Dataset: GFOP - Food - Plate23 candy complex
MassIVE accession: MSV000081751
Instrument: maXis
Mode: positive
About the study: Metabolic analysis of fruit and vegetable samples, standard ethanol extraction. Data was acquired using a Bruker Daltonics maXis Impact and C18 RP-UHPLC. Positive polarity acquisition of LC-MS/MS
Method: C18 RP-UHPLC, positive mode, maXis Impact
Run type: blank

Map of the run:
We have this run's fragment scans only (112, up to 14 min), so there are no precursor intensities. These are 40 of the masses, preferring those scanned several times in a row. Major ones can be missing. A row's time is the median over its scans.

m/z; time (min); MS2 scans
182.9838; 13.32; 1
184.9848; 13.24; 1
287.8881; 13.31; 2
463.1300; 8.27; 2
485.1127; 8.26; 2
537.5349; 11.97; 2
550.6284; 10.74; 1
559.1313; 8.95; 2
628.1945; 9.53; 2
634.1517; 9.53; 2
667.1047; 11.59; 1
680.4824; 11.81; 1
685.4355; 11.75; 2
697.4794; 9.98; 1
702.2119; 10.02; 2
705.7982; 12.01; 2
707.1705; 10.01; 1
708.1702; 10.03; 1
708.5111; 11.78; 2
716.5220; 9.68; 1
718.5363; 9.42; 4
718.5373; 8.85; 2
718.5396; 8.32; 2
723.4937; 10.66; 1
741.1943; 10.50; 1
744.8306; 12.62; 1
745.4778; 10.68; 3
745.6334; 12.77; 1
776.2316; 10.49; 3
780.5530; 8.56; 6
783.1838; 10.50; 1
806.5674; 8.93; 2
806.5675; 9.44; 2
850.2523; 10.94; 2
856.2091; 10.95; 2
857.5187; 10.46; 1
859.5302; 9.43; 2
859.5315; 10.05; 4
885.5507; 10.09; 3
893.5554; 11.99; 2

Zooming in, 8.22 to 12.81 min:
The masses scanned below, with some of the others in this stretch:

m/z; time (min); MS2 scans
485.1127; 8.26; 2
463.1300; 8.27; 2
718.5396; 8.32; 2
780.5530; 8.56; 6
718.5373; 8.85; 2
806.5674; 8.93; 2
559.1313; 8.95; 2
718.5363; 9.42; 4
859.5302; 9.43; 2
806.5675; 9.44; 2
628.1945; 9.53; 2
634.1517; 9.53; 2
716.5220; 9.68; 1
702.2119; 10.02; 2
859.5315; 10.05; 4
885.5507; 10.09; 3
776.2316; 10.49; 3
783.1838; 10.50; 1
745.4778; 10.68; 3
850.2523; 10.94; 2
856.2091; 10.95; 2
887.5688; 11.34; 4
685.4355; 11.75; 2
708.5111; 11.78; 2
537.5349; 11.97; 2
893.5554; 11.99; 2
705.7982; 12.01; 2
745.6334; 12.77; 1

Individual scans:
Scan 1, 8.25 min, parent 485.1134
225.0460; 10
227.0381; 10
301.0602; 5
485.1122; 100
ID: The ion is C23H21F3N2NaO3S+. This ion alone may not settle the call. (p = 0.90)

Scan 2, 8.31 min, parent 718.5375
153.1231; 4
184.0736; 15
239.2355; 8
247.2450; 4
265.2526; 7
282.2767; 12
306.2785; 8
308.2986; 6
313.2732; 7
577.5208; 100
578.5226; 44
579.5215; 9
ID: The ion is C39H77NO8P+. (p = 1.00).
Peaks:
- 184.0736 = C5H15NO4P+
- 239.2355 = C16H31O+
- 265.2526 = C18H33O+
- 282.2767 = C18H36NO+
- 306.2785 = C20H36NO+
- 313.2732 = C19H37O3+

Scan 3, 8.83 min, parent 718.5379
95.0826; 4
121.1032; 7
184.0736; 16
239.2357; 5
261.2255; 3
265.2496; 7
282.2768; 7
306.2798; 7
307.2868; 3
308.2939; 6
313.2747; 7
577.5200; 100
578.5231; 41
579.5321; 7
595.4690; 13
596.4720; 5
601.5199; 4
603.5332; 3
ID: The ion is C39H77NO8P+. (p = 1.00). Class: Glycerophospholipids.
Peaks:
- 184.0736 = C5H15NO4P+
- 239.2357 = C16H31O+
- 282.2768 = C18H36NO+
- 306.2798 = C20H36NO+
- 308.2939 = C20H38NO+
- 577.5200 = C37H69O4+
- 579.5321 = C37H71O4+
- 595.4690 = C32H68O7P+

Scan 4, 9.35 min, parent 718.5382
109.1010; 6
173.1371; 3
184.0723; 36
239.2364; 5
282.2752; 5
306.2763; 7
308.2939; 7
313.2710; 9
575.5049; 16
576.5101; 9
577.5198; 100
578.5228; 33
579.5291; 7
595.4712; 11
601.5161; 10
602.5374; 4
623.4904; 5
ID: The ion is C39H77NO8P+. (p = 1.00).
Peaks:
- 109.1010 = C8H13+
- 184.0723 = C5H15NO4P+
- 239.2364 = C16H31O+
- 306.2763 = C20H36NO+
- 308.2939 = C20H38NO+
- 313.2710 = C19H37O3+
- 575.5049 = C37H67O4+
- 576.5101 = C33H71NO4P+
- 577.5198 = C37H69O4+

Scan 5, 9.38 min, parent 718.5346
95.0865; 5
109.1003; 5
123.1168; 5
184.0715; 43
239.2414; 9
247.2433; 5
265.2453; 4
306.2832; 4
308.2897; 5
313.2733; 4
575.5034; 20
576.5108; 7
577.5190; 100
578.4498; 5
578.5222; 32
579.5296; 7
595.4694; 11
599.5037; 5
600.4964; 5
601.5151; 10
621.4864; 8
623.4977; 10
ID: The ion is C39H77NO8P+. (p = 0.99).
Peaks:
- 109.1003 = C8H13+
- 123.1168 = C9H15+
- 184.0715 = C5H15NO4P+
- 313.2733 = C19H37O3+
- 575.5034 = C37H67O4+
- 576.5108 = C33H71NO4P+
- 577.5190 = C37H69O4+
- 578.4498 = C31H65NO6P+
- 579.5296 = C37H71O4+
- 595.4694 = C32H68O7P+
- 600.4964 = C38H66NO4+
- 623.4977 = C34H72O7P+

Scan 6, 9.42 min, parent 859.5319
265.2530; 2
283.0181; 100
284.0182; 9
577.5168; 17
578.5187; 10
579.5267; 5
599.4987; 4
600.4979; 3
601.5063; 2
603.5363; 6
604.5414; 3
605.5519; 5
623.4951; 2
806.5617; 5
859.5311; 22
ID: C43H81NaO13P+; most likely C43H81O13P as [M+Na]+. No structure assigned. (p = 0.97).
Peaks:
- 283.0181 = C6H13NaO9P+
- 605.5519 = C39H73O4+
- 859.5311 = precursor

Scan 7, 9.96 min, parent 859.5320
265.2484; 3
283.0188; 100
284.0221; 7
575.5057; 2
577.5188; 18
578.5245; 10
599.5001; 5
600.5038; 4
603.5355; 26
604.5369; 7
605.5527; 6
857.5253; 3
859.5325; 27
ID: C43H81NaO13P+; most likely C43H81O13P as [M+Na]+. No structure assigned. (p = 0.96).
Peaks:
- 577.5188 = C37H69O4+
- 603.5355 = C39H71O4+

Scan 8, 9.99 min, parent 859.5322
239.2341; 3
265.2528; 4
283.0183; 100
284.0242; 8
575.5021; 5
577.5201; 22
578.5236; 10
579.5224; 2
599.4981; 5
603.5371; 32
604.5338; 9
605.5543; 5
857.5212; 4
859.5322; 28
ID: C43H81NaO13P+; most likely C43H81O13P as [M+Na]+. No structure assigned. (p = 0.96).
Peaks:
- 283.0183 = C6H13NaO9P+
- 577.5201 = C37H69O4+
- 859.5322 = precursor

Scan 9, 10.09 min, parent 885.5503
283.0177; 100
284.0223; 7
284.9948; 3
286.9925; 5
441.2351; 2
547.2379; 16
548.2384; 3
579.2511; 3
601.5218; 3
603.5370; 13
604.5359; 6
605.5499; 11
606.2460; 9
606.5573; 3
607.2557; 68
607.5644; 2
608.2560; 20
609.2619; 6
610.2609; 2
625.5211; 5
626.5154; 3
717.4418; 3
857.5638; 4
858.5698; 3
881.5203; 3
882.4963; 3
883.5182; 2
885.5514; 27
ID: C45H83NaO13P+; most likely C45H83O13P as [M+Na]+. No structure assigned.

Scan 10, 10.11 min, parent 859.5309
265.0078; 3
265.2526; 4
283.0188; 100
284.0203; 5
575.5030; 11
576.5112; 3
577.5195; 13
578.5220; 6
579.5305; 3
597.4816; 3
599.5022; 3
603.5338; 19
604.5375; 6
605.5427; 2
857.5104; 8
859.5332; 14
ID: C43H81NaO13P+; most likely C43H81O13P as [M+Na]+. No structure assigned. (p = 0.96). Class: Glycerophospholipids.
Peaks:
- 575.5030 = C37H67O4+
- 577.5195 = C37H69O4+
- 859.5332 = precursor

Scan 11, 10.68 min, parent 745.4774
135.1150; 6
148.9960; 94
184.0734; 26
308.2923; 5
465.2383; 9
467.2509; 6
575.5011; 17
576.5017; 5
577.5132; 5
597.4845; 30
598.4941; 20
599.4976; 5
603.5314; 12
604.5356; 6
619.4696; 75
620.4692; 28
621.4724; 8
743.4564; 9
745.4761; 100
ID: C41H71NaO8P+; most likely C41H71O8P as [M+Na]+. No structure assigned. (p = 0.92). Class: Glycerophospholipids.
Peaks:
- 148.9960 = C2H7NaO4P+
- 467.2509 = C23H41NaO6P+
- 603.5314 = C39H71O4+
- 745.4761 = precursor

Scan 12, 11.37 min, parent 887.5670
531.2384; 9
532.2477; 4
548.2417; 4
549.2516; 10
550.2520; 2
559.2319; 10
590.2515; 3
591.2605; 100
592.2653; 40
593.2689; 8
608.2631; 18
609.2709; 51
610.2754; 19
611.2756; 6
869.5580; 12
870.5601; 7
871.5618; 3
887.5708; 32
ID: Ion formula probably C55H75N4O6+. This spectrum alone may not be enough to confirm it. (p = 0.62).
Candidates for C55H74N4O6 [M+H]+, with the chance of each:
- Bacteriochlorophyll B, CC=C1c2cc3[nH]c4c(c3C)C(=O)C(C(=O)OC)c4c3nc(cc4[nH]c(cc(n2)C1C)c(C(C)=O)c4C)C(C)C3CCC(=O)OCC=C(C)CCCC(C)CCCC(C)CCCC(C)C (10%)
- C=Cc1c2[nH]c(c1C)C=C1NC(=C3c4[nH]c(c(C)c4C(=O)C3C(=O)OC)C=c3[nH]c(c(C=O)c3CC)=C2)C(CCC(=O)OCC=C(C)CCCC(C)CCCC(C)CCCC(C)C)C1C (3%)
- other (87%)
Peaks:
- 531.2384 = C33H31N4O3+
- 549.2516 = C35H35NO5+•
- 559.2319 = C34H31N4O4+
- 591.2605 = C35H35N4O5+
- 608.2631 = C35H36N4O6+•
- 609.2709 = C35H37N4O6+
- 869.5580 = C55H73N4O5+
- 887.5708 = precursor

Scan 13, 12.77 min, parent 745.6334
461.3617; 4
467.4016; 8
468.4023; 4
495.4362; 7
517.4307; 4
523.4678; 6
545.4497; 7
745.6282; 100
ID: Ion formula probably C45H86NaO6+.

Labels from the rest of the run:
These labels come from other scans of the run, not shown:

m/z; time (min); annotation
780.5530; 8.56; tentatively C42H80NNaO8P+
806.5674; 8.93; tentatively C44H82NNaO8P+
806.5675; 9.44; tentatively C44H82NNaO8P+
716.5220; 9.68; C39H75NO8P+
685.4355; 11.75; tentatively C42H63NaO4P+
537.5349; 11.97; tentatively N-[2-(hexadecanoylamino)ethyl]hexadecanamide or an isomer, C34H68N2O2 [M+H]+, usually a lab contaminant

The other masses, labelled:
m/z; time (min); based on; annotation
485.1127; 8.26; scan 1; probably C23H21F3N2NaO3S+
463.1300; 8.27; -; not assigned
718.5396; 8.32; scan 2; C39H77NO8P+
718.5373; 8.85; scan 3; C39H77NO8P+
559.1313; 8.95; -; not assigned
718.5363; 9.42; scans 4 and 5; C39H77NO8P+
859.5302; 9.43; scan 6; probably C43H81O13P [M+Na]+
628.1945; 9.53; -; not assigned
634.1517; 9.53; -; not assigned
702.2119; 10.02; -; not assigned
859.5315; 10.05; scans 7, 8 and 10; probably C43H81O13P [M+Na]+
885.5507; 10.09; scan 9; probably C45H83O13P [M+Na]+
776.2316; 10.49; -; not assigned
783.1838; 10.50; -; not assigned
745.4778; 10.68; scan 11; probably C41H71O8P [M+Na]+
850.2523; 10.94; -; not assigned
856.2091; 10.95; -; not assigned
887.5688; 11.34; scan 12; tentatively C55H75N4O6+
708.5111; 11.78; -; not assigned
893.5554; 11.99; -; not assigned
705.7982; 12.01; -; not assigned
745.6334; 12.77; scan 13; tentatively C45H86NaO6+